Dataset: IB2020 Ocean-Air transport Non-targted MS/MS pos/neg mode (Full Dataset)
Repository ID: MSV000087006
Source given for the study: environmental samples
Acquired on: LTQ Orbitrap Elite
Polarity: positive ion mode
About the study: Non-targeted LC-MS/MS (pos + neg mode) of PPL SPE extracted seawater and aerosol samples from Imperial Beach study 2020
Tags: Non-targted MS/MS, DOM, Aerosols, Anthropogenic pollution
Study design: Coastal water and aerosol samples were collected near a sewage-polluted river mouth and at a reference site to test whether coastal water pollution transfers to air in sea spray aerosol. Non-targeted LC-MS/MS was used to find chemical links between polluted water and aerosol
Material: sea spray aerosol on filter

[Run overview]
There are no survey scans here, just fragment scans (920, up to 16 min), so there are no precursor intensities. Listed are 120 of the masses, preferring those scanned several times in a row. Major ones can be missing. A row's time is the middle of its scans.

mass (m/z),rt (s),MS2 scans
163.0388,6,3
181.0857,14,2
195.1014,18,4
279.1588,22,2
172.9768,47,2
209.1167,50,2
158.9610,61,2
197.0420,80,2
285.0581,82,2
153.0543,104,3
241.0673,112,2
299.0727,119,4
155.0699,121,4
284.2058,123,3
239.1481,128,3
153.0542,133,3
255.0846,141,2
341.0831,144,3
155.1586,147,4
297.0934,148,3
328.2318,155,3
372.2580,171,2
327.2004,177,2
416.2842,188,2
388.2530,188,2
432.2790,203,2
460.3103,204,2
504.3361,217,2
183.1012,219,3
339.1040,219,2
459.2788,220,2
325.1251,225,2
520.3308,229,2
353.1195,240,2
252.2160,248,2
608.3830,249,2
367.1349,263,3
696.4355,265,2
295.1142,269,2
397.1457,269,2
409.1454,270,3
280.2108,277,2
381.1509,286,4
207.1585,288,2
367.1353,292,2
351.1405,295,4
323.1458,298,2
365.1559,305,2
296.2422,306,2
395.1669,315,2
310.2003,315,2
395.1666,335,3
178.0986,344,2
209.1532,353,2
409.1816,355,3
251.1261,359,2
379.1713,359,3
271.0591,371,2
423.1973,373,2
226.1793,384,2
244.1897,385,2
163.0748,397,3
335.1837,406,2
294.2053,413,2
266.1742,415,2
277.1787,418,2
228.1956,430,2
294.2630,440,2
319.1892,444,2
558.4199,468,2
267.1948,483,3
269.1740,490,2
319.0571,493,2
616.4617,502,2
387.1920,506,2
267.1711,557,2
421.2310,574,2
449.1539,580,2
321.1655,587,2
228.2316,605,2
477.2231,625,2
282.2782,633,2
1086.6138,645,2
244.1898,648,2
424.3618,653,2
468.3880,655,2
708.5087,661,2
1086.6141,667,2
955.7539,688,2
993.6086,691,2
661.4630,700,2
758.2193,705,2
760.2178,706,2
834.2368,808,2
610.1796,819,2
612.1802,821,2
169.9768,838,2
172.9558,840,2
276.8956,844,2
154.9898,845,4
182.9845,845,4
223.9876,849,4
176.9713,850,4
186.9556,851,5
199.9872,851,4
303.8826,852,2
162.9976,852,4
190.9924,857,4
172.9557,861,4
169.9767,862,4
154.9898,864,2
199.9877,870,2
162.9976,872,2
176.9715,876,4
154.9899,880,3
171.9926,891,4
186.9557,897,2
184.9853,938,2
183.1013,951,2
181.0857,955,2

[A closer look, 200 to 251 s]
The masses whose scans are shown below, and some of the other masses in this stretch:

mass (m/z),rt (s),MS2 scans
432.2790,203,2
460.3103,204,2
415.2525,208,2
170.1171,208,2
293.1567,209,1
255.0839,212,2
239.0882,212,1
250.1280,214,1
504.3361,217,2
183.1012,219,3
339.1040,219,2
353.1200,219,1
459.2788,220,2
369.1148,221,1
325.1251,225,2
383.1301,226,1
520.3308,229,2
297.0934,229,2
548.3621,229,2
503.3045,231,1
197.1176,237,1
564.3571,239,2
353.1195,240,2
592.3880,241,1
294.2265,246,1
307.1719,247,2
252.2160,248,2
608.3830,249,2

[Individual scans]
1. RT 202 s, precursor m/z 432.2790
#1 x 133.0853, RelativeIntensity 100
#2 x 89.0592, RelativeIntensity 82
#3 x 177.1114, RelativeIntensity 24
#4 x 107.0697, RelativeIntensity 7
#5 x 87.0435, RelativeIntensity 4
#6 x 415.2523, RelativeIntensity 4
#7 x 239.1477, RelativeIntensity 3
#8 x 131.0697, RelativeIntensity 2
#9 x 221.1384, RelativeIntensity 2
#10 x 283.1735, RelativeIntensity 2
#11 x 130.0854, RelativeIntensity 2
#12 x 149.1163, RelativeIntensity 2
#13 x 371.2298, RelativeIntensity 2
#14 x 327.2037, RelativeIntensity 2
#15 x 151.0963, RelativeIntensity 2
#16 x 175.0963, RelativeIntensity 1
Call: [M+NH4]+ of C18H38O10, probably Nonaethylene glycol, OCCOCCOCCOCCOCCOCCOCCOCCOCCO. Estimated probability 0.88. Class: Organooxygen compounds.
Fragment ions:
- 87.0435 C4H7O2+
- 89.0592 C4H9O2+
- 107.0697 C4H11O3+
- 133.0853 C6H13O3+
- 177.1114 C8H17O4+
Possible structures for C18H38O10 [M+NH4]+ (probability):
- Nonaethylene glycol, OCCOCCOCCOCCOCCOCCOCCOCCOCCO, p=88%
- something else, p=12%

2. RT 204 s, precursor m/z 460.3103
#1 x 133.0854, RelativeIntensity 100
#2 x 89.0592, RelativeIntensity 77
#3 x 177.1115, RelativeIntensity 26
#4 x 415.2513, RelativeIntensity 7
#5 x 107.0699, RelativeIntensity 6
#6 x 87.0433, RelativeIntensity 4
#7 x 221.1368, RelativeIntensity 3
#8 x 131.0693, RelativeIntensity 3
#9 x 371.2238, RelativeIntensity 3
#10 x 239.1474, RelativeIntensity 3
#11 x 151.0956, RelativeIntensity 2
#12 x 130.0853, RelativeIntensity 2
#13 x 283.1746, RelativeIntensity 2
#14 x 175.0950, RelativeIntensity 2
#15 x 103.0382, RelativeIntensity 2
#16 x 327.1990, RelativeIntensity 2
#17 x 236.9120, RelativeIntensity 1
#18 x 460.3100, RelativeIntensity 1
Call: [M+NH4]+ of C20H42O10; best candidate, uncertain: PEG-10EO, CCOCCOCCOCCOCCOCCOCCOCCOCCOCCO. Estimated probability 0.54. Class: Organooxygen compounds.
Fragment ions:
- 87.0433 C4H7O2+
- 89.0592 C4H9O2+
- 107.0699 C4H11O3+
- 133.0854 C6H13O3+
- 177.1115 C8H17O4+
- 415.2513 C18H39O10+
- 460.3100 precursor
Possible structures for C20H42O10 [M+NH4]+ (probability):
- PEG-10EO, CCOCCOCCOCCOCCOCCOCCOCCOCCOCCO, p=54%
- something else, p=46%

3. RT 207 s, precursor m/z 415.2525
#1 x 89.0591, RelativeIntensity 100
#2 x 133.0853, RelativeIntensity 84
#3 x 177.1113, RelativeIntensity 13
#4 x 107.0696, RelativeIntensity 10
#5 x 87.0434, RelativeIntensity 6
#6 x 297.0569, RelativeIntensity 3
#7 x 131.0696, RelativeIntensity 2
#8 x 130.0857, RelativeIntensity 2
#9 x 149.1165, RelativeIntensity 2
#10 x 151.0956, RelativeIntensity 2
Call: [M+H]+ of C18H38O10; best candidate, uncertain: Nonaethylene glycol, OCCOCCOCCOCCOCCOCCOCCOCCOCCO. Estimated probability 0.59. Class: Organooxygen compounds.
Fragment ions:
- 87.0434 C4H7O2+
- 89.0591 C4H9O2+
- 107.0696 C4H11O3+
- 133.0853 C6H13O3+
- 177.1113 C8H17O4+
Possible structures for C18H38O10 [M+H]+ (probability):
- Nonaethylene glycol, OCCOCCOCCOCCOCCOCCOCCOCCOCCO, p=59%
- something else, p=41%

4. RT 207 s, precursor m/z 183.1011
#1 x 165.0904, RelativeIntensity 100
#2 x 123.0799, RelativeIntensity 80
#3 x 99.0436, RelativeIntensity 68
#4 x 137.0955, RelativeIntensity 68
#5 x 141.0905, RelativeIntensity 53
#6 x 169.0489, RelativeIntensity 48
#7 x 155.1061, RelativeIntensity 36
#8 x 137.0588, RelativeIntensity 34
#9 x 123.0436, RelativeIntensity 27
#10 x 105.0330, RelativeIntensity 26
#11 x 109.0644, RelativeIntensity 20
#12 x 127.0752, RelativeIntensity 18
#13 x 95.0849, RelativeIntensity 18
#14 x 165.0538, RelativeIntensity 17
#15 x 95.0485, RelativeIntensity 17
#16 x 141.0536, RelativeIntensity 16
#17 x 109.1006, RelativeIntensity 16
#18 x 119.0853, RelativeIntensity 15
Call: Ion formula C10H15O3+; adduct and structure open. Estimated probability 1.00.
Fragment ions:
- 95.0485 C6H7O+
- 95.0849 C7H11+
- 99.0436 C5H7O2+
- 105.0330 C7H5O+
- 109.0644 C7H9O+
- 109.1006 C8H13+
- 119.0853 C9H11+
- 123.0436 C7H7O2+
- 123.0799 C8H11O+
- 127.0752 C7H11O2+
- 137.0588 C8H9O2+
- 137.0955 C9H13O+
- 141.0536 C7H9O3+
- 141.0905 C8H13O2+
- 155.1061 C9H15O2+
- 165.0904 C10H13O2+

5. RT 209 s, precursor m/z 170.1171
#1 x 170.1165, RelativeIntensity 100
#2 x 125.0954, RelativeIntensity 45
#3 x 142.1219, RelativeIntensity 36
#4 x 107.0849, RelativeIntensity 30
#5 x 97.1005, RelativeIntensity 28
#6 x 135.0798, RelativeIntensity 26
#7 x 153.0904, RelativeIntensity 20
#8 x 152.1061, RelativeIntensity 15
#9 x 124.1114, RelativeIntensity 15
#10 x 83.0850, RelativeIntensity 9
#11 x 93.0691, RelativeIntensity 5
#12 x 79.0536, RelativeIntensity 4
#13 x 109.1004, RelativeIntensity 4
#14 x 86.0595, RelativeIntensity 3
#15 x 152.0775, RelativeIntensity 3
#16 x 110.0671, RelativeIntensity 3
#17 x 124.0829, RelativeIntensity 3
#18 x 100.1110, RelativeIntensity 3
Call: Ion formula C9H16NO2+; adduct and structure open. Estimated probability 1.00.
Fragment ions:
- 79.0536 C6H7+
- 83.0850 C6H11+
- 86.0595 C4H8NO+
- 93.0691 C7H9+
- 97.1005 C7H13+
- 100.1110 C6H14N+
- 107.0849 C8H11+
- 109.1004 C8H13+
- 124.1114 C8H14N+
- 125.0954 C8H13O+
- 135.0798 C9H11O+
- 142.1219 C8H16NO+
- 152.1061 C9H14NO+
- 153.0904 C9H13O2+
- 170.1165 precursor

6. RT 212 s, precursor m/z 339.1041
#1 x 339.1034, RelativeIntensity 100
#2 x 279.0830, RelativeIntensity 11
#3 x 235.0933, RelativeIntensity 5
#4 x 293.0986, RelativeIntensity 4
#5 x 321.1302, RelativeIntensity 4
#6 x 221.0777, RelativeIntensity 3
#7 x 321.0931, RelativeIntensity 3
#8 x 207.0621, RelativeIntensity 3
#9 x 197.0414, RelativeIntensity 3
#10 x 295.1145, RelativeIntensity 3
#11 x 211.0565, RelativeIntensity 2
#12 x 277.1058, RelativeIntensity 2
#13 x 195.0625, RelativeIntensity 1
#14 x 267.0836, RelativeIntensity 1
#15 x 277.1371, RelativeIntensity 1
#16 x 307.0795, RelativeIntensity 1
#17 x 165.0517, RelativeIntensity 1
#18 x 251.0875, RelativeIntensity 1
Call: Likely formula C14H20O8 ([M+Na]+, ion C14H20NaO8+). Estimated probability 0.80.
Fragment ions:
- 165.0517 C7H10NaO3+
- 195.0625 C8H12NaO4+
- 197.0414 C7H10NaO5+
- 207.0621 C9H12NaO4+
- 211.0565 C8H12NaO5+
- 221.0777 C10H14NaO4+
- 235.0933 C11H16NaO4+
- 251.0875 C11H16NaO5+
- 267.0836 C11H16NaO6+
- 279.0830 C12H16NaO6+
- 293.0986 C13H18NaO6+
- 295.1145 C13H20NaO6+
- 321.0931 C14H18NaO7+
- 339.1034 precursor

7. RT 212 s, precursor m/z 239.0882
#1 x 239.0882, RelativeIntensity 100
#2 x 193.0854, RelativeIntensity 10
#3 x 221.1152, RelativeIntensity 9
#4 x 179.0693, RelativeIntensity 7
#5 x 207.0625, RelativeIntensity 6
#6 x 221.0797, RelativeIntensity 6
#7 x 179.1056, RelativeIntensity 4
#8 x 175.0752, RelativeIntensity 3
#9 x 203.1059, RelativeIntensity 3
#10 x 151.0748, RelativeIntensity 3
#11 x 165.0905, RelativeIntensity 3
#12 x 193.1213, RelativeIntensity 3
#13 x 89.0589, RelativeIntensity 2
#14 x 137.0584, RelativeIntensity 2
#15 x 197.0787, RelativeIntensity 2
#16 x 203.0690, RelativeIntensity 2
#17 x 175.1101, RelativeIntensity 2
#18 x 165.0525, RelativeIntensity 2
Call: Ion formula probably C10H16NaO5+.

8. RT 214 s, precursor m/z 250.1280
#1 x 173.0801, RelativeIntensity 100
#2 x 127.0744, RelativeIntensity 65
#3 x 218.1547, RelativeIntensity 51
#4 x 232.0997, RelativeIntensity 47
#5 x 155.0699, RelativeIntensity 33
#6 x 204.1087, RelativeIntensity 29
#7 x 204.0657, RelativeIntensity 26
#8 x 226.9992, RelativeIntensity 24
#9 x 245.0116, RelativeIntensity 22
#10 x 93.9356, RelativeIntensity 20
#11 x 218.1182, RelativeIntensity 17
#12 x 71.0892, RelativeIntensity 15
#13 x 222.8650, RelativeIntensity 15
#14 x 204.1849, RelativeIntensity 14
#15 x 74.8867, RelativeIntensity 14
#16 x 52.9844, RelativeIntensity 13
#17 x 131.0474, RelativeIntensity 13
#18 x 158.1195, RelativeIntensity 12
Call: Ion formula C10H20NO6+; adduct and structure open. This scan alone may not settle the call.

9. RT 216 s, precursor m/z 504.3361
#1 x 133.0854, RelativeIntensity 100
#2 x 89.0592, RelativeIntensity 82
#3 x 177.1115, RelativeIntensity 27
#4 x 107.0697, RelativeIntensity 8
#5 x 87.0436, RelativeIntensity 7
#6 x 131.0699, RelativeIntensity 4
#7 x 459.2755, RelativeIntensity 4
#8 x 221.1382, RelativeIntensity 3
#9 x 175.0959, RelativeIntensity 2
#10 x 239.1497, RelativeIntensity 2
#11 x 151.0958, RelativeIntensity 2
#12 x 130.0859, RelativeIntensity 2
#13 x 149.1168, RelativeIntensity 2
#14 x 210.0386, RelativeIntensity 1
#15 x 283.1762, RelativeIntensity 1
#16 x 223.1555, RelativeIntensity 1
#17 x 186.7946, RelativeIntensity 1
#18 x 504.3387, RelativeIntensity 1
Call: [M+NH4]+ of C22H46O11; best candidate, uncertain: CCOCCOCCOCCOCCOCCOCCOCCOCCOCCOCCO. Estimated probability 0.64. Class: Organooxygen compounds.
Fragment ions:
- 87.0436 C4H7O2+
- 89.0592 C4H9O2+
- 107.0697 C4H11O3+
- 131.0699 C6H11O3+
- 133.0854 C6H13O3+
- 177.1115 C8H17O4+
- 504.3387 precursor
Possible structures for C22H46O11 [M+NH4]+ (probability):
- CCOCCOCCOCCOCCOCCOCCOCCOCCOCCOCCO, p=64%
- OCCOCCOCCOCCOCCCCOCCOCCOCCOCCOCCO, p=3%
- something else, p=33%

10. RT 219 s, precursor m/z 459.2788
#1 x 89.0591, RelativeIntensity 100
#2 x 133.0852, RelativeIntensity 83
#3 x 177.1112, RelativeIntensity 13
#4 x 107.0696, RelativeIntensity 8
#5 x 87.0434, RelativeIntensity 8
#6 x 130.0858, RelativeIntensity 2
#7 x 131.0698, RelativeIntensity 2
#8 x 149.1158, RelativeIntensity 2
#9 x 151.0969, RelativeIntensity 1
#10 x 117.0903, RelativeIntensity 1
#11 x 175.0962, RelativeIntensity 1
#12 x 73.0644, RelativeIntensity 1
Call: [M+H]+ of C20H42O11, probably decaethylene glycol, OCCOCCOCCOCCOCCOCCOCCOCCOCCOCCO. Estimated probability 0.72. Class: Organooxygen compounds.
Fragment ions:
- 87.0434 C4H7O2+
- 89.0591 C4H9O2+
- 107.0696 C4H11O3+
- 133.0852 C6H13O3+
- 177.1112 C8H17O4+
Possible structures for C20H42O11 [M+H]+ (probability):
- decaethylene glycol, OCCOCCOCCOCCOCCOCCOCCOCCOCCOCCO, p=72%
- something else, p=28%

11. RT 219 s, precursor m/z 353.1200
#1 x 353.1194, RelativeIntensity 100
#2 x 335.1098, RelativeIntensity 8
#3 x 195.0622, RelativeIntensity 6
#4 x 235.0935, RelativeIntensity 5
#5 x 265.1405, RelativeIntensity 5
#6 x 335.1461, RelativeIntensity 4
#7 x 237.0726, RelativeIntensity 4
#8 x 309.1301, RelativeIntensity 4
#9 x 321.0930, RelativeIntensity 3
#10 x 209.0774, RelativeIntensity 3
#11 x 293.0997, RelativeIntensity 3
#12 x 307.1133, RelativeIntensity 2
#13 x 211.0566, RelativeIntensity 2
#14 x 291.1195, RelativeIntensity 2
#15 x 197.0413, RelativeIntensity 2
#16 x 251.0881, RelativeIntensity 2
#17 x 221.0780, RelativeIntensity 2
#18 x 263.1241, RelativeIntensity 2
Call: Likely formula C15H22O8 ([M+Na]+, ion C15H22NaO8+). Estimated probability 0.79.
Fragment ions:
- 195.0622 C8H12NaO4+
- 197.0413 C7H10NaO5+
- 209.0774 C9H14NaO4+
- 211.0566 C8H12NaO5+
- 221.0780 C10H14NaO4+
- 235.0935 C11H16NaO4+
- 237.0726 C10H14NaO5+
- 251.0881 C11H16NaO5+
- 263.1241 C13H20NaO4+
- 265.1405 C13H22NaO4+
- 291.1195 C14H20NaO5+
- 293.0997 C15H17O6+
- 307.1133 C14H20NaO6+
- 309.1301 C14H22NaO6+
- 321.0930 C14H18NaO7+
- 353.1194 precursor

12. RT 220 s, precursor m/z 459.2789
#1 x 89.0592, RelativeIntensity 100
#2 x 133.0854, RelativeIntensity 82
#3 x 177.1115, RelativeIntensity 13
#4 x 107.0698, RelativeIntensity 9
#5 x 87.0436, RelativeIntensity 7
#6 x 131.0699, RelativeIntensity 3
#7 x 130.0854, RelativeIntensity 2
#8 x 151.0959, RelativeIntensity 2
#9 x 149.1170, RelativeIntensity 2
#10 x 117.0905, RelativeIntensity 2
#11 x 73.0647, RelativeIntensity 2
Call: [M+H]+ of C20H42O11, probably decaethylene glycol, OCCOCCOCCOCCOCCOCCOCCOCCOCCOCCO. Estimated probability 0.72. Class: Organooxygen compounds.
Fragment ions:
- 87.0436 C4H7O2+
- 89.0592 C4H9O2+
- 107.0698 C4H11O3+
- 133.0854 C6H13O3+
- 177.1115 C8H17O4+
Possible structures for C20H42O11 [M+H]+ (probability):
- decaethylene glycol, OCCOCCOCCOCCOCCOCCOCCOCCOCCOCCO, p=72%
- something else, p=28%

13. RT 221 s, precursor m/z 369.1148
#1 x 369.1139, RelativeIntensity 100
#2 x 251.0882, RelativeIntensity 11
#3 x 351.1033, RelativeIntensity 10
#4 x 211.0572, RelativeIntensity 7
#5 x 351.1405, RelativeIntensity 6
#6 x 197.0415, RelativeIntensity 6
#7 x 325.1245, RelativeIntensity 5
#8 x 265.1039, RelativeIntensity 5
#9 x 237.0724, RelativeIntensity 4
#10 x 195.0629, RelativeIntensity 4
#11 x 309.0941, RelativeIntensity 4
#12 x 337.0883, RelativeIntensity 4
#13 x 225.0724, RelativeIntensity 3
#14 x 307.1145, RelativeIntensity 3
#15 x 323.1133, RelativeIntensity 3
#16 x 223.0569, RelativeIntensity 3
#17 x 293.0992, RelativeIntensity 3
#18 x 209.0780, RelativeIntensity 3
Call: Likely formula C15H22O9 ([M+Na]+, ion C15H22NaO9+). Estimated probability 0.79.
Fragment ions:
- 197.0415 C7H10NaO5+
- 209.0780 C9H14NaO4+
- 211.0572 C8H12NaO5+
- 223.0569 C9H12NaO5+
- 225.0724 C9H14NaO5+
- 237.0724 C10H14NaO5+
- 251.0882 C11H16NaO5+
- 265.1039 C12H18NaO5+
- 307.1145 C14H20NaO6+
- 325.1245 C14H22NaO7+
- 337.0883 C14H18NaO8+
- 351.1033 C15H20NaO8+
- 369.1139 precursor

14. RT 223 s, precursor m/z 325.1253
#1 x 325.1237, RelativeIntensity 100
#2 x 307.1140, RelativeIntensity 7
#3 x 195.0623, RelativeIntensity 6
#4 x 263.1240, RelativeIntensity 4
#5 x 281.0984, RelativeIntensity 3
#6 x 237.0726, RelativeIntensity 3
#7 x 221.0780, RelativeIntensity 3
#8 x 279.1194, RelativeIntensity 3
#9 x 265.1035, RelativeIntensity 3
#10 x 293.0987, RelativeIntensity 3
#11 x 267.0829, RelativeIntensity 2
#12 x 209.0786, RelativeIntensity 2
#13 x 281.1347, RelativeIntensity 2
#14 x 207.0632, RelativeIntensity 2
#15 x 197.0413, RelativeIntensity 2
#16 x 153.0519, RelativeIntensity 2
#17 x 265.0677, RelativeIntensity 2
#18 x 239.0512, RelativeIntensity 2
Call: Likely formula C14H22O7 ([M+Na]+, ion C14H22NaO7+). Estimated probability 0.74.
Fragment ions:
- 153.0519 C6H10NaO3+
- 195.0623 C8H12NaO4+
- 197.0413 C7H10NaO5+
- 221.0780 C10H14NaO4+
- 237.0726 C10H14NaO5+
- 239.0512 C9H12NaO6+
- 263.1240 C13H20NaO4+
- 265.0677 C11H14NaO6+
- 265.1035 C12H18NaO5+
- 267.0829 C11H16NaO6+
- 279.1194 C13H20NaO5+
- 281.0984 C12H18NaO6+
- 281.1347 C13H22NaO5+
- 293.0987 C13H18NaO6+
- 307.1140 C14H20NaO6+
- 325.1237 precursor

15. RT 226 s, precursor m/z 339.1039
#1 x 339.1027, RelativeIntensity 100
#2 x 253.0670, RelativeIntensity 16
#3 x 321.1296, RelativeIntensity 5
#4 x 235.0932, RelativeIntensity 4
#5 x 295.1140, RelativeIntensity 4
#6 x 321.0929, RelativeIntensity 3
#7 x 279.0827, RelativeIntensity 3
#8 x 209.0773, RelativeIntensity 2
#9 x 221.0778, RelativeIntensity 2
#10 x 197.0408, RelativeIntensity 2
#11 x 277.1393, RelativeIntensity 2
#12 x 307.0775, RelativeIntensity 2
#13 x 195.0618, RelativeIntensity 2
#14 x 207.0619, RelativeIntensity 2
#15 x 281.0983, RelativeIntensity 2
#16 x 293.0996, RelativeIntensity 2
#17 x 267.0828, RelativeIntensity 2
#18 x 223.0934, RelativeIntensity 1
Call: Likely formula C14H20O8 ([M+Na]+, ion C14H20NaO8+). Estimated probability 0.80.
Fragment ions:
- 195.0618 C8H12NaO4+
- 197.0408 C7H10NaO5+
- 207.0619 C9H12NaO4+
- 209.0773 C9H14NaO4+
- 221.0778 C10H14NaO4+
- 223.0934 C10H16NaO4+
- 235.0932 C11H16NaO4+
- 253.0670 C10H14NaO6+
- 267.0828 C11H16NaO6+
- 279.0827 C12H16NaO6+
- 281.0983 C12H18NaO6+
- 295.1140 C13H20NaO6+
- 307.0775 C13H16NaO7+
- 321.0929 C14H18NaO7+
- 339.1027 precursor

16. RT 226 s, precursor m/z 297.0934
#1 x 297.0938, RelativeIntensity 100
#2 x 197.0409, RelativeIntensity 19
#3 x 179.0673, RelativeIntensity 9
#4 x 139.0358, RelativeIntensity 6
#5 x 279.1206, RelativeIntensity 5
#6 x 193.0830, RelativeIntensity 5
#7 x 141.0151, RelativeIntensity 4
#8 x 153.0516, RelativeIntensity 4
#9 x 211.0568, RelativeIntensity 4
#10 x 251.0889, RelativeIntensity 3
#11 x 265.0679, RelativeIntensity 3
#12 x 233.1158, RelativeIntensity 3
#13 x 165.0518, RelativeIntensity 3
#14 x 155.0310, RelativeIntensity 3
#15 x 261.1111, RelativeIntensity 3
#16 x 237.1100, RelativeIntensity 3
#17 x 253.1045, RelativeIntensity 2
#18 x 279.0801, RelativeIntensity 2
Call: Likely formula C12H18O7 ([M+Na]+, ion C12H18NaO7+). Estimated probability 0.86.
Fragment ions:
- 139.0358 C5H8NaO3+
- 141.0151 C4H6NaO4+
- 153.0516 C6H10NaO3+
- 155.0310 C5H8NaO4+
- 165.0518 C7H10NaO3+
- 179.0673 C8H12NaO3+
- 193.0830 C9H14NaO3+
- 197.0409 C7H10NaO5+
- 211.0568 C8H12NaO5+
- 265.0679 C11H14NaO6+
- 297.0938 precursor

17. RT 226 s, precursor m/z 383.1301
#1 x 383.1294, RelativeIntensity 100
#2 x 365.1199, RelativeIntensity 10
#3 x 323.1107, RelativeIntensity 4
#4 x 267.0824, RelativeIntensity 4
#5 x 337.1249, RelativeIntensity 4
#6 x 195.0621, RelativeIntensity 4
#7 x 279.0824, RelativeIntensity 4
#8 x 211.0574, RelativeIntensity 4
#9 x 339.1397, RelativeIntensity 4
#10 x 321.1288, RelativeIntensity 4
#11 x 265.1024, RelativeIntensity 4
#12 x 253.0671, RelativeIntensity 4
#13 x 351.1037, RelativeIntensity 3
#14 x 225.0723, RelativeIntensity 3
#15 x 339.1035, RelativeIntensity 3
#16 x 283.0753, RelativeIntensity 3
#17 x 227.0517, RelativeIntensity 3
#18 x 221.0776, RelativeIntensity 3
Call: Ion formula probably C16H24NaO9+. Estimated probability 0.89.
Fragment ions:
- 195.0621 C8H12NaO4+
- 211.0574 C8H12NaO5+
- 221.0776 C10H14NaO4+
- 225.0723 C9H14NaO5+
- 227.0517 C8H12NaO6+
- 253.0671 C10H14NaO6+
- 267.0824 C11H16NaO6+
- 279.0824 C12H16NaO6+
- 321.1288 C15H22NaO6+
- 323.1107 C16H19O7+
- 337.1249 C15H22NaO7+
- 339.1035 C14H20NaO8+
- 339.1397 C15H24NaO7+
- 351.1037 C15H20NaO8+
- 365.1199 C16H22NaO8+
- 383.1294 precursor

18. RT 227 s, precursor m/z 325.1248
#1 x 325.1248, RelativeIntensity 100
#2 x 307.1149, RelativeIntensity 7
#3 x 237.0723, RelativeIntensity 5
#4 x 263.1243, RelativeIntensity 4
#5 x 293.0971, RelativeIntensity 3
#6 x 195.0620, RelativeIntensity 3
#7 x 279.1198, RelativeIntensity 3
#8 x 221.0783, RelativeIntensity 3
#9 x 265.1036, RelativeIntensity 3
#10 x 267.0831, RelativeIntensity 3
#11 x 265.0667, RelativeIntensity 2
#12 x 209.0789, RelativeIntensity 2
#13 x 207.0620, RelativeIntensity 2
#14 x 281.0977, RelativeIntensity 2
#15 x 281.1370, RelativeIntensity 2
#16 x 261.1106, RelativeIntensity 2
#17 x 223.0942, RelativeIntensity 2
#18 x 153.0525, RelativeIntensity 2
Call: Likely formula C14H22O7 ([M+Na]+, ion C14H22NaO7+). Estimated probability 0.75.
Fragment ions:
- 195.0620 C8H12NaO4+
- 207.0620 C9H12NaO4+
- 209.0789 C11H13O4+
- 221.0783 C10H14NaO4+
- 237.0723 C10H14NaO5+
- 263.1243 C13H20NaO4+
- 265.0667 C11H14NaO6+
- 265.1036 C12H18NaO5+
- 267.0831 C11H16NaO6+
- 279.1198 C13H20NaO5+
- 281.0977 C12H18NaO6+
- 325.1248 precursor

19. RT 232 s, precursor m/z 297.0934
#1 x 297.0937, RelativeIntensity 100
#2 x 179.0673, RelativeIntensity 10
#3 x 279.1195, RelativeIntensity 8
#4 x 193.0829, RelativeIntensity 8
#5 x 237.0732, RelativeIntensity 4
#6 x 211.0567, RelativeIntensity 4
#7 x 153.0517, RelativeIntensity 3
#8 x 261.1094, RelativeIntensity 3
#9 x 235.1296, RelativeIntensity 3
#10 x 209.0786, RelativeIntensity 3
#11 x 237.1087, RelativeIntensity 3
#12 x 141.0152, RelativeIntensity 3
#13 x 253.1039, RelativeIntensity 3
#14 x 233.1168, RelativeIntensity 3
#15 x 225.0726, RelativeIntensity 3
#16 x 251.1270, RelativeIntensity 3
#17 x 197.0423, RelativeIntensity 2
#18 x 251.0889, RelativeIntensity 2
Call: Likely formula C12H18O7 ([M+Na]+, ion C12H18NaO7+). Estimated probability 0.86.
Fragment ions:
- 141.0152 C4H6NaO4+
- 153.0517 C6H10NaO3+
- 179.0673 C8H12NaO3+
- 193.0829 C9H14NaO3+
- 211.0567 C8H12NaO5+
- 225.0726 C9H14NaO5+
- 237.0732 C10H14NaO5+
- 253.1039 C11H18NaO5+
- 297.0937 precursor

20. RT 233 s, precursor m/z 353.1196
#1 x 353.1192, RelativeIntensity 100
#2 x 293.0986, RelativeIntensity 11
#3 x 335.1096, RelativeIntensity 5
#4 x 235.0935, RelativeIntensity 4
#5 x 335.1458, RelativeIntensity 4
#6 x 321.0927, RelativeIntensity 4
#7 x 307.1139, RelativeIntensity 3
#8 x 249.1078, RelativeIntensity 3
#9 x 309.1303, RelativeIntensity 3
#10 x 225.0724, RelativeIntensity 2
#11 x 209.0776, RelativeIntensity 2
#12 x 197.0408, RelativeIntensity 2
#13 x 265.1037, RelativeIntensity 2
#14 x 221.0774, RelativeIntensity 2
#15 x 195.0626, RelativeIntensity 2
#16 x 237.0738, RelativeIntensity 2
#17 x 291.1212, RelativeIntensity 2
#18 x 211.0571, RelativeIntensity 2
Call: Likely formula C15H22O8 ([M+Na]+, ion C15H22NaO8+). Estimated probability 0.78.
Fragment ions:
- 195.0626 C8H12NaO4+
- 197.0408 C7H10NaO5+
- 209.0776 C9H14NaO4+
- 211.0571 C8H12NaO5+
- 221.0774 C10H14NaO4+
- 225.0724 C9H14NaO5+
- 235.0935 C11H16NaO4+
- 237.0738 C12H13O5+
- 249.1078 C12H18NaO4+
- 265.1037 C12H18NaO5+
- 293.0986 C13H18NaO6+
- 307.1139 C14H20NaO6+
- 309.1303 C14H22NaO6+
- 321.0927 C14H18NaO7+
- 353.1192 precursor

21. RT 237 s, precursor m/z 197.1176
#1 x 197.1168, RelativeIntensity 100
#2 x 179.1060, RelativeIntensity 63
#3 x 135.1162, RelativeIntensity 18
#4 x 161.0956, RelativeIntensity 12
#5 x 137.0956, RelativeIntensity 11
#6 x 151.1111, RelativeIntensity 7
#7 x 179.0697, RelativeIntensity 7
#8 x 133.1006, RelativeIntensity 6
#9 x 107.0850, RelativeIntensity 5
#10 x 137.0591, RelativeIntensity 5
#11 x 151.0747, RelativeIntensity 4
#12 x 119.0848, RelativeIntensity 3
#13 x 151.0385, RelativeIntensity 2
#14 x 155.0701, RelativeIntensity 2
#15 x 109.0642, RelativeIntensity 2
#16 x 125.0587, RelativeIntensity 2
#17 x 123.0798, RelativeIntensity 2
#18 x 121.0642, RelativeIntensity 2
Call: Mass differences fit H2O to 179.1060, 2 H2O to 161.0956, CH2O2 to 151.1111, C2H4O2 to 137.0956. Small ions: 151.1111 C10H15O+, 151.0747 C9H11O2+, 137.0956 C9H13O+, 137.0591 C8H9O2+, 135.1162 C10H15+, 133.1006 C10H13+, 107.0850 C8H11+. No formula scored well. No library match.

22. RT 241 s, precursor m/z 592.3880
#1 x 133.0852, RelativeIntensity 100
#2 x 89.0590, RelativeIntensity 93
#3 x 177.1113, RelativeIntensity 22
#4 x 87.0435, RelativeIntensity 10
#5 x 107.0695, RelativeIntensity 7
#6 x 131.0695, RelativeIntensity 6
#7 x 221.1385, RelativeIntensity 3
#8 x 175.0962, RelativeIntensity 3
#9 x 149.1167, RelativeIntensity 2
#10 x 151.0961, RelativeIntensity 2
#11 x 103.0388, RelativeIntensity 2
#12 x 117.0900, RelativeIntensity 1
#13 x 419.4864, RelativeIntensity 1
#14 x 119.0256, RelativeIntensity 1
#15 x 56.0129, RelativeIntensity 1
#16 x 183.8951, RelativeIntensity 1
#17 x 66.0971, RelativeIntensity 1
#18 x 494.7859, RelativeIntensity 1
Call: Likely formula C26H54O13 ([M+NH4]+, ion C26H58NO13+). Estimated probability 0.76. Class: Organooxygen compounds.
Fragment ions:
- 87.0435 C4H7O2+
- 89.0590 C4H9O2+
- 107.0695 C4H11O3+
- 131.0695 C6H11O3+
- 133.0852 C6H13O3+
- 177.1113 C8H17O4+
Possible structures for C26H54O13 [M+NH4]+ (probability):
- CCOCCOCCOCCOCCOCCOCCOCCOCCOCCOCCOCCOCCO, p=43%
- OCCOCCOCCOCCOCCOCCCCOCCOCCOCCOCCOCCOCCO, p=5%
- something else, p=52%

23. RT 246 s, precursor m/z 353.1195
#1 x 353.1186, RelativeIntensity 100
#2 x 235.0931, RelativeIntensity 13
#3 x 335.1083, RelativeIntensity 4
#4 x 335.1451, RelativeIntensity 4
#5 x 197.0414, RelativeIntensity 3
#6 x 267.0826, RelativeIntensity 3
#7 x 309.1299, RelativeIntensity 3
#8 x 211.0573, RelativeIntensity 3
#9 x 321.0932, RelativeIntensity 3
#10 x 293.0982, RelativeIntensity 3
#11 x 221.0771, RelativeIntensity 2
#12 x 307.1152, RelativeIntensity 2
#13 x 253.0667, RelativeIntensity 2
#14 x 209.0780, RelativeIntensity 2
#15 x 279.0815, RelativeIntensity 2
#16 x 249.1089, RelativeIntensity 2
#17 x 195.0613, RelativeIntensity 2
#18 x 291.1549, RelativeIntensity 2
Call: Likely formula C15H22O8 ([M+Na]+, ion C15H22NaO8+). Estimated probability 0.78.
Fragment ions:
- 195.0613 C8H12NaO4+
- 197.0414 C7H10NaO5+
- 209.0780 C9H14NaO4+
- 211.0573 C8H12NaO5+
- 221.0771 C10H14NaO4+
- 235.0931 C11H16NaO4+
- 249.1089 C12H18NaO4+
- 253.0667 C10H14NaO6+
- 267.0826 C11H16NaO6+
- 293.0982 C13H18NaO6+
- 309.1299 C14H22NaO6+
- 321.0932 C14H18NaO7+
- 335.1083 C15H20NaO7+
- 353.1186 precursor

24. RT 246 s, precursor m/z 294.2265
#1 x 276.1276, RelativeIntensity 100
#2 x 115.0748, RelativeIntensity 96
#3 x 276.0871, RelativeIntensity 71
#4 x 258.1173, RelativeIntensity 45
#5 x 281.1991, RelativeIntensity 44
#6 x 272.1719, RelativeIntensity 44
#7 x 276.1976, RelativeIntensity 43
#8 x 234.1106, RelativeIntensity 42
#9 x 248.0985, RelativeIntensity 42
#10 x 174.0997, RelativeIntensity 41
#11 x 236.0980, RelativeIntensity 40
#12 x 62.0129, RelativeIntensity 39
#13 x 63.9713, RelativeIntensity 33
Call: Ion formula C14H32NO5+; adduct and structure open. This scan alone may not settle the call.

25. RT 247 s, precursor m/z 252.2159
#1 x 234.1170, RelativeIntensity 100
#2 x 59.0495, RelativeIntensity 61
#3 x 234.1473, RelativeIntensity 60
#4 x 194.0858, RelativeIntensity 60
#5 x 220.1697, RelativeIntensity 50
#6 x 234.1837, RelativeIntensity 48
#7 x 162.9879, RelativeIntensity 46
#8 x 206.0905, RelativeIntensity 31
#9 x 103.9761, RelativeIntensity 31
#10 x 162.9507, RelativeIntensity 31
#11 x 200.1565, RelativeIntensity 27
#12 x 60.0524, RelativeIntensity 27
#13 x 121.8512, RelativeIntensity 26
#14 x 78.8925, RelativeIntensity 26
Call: Ion formula probably C12H30NO4+. This scan alone may not settle the call.

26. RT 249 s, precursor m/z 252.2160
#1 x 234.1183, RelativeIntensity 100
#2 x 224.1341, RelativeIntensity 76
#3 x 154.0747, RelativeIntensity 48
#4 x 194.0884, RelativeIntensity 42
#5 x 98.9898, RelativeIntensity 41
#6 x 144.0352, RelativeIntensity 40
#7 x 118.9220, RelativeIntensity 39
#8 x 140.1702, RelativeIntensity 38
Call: Ion formula probably C12H30NO4+. This scan alone may not settle the call.

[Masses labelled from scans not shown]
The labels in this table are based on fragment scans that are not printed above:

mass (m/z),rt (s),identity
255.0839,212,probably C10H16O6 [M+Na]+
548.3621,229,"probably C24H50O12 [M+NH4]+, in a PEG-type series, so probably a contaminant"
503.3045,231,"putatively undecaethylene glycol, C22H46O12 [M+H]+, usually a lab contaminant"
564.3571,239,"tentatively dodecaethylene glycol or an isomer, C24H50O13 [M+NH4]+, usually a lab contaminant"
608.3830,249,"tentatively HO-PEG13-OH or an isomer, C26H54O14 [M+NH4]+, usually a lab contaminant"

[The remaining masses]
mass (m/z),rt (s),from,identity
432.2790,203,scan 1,"likely Nonaethylene glycol, C18H38O10 [M+NH4]+, usually a lab contaminant"
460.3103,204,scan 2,"tentatively PEG-10EO, C20H42O10 [M+NH4]+, usually a lab contaminant"
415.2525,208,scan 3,"tentatively Nonaethylene glycol, C18H38O10 [M+H]+, usually a lab contaminant"
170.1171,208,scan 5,C9H16NO2+
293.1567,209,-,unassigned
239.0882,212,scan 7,tentatively C10H16NaO5+
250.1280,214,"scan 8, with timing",probably [M+NH4]+ of the molecule that gives 255.0839 (C10H16O6)
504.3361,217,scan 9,"tentatively CCOCCOCCOCCOCCOCCOCCOCCOCCOCCOCCO, C22H46O11 [M+NH4]+, usually a lab contaminant"
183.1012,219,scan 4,C10H15O3+
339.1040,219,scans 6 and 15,probably C14H20O8 [M+Na]+
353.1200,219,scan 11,probably C15H22O8 [M+Na]+
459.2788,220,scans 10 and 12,"likely decaethylene glycol, C20H42O11 [M+H]+, usually a lab contaminant"
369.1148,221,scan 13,probably C15H22O9 [M+Na]+
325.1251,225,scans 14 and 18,probably C14H22O7 [M+Na]+
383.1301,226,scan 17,tentatively C16H24NaO9+
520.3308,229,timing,"probably [M+NH4]+ of the molecule that gives 503.3045 (putatively undecaethylene glycol), usually a lab contaminant"
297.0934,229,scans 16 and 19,probably C12H18O7 [M+Na]+
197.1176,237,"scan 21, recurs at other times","unassigned (perhaps background, or a peak's tail)"
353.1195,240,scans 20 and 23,probably C15H22O8 [M+Na]+
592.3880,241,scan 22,"probably C26H54O13 [M+NH4]+, in a PEG-type series, so probably a contaminant"
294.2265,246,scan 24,probably C14H32NO5+
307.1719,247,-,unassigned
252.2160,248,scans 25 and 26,tentatively C12H30NO4+

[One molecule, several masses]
- At 212 s, 2 masses probably come from one molecule, C10H16O6: 255.0839 [M+Na]+ and 250.1280 [M+NH4]+.
- At 231 s, 2 masses probably come from one molecule, putatively undecaethylene glycol (C22H46O12), usually a lab contaminant: 503.3045 [M+H]+ and 520.3308 [M+NH4]+.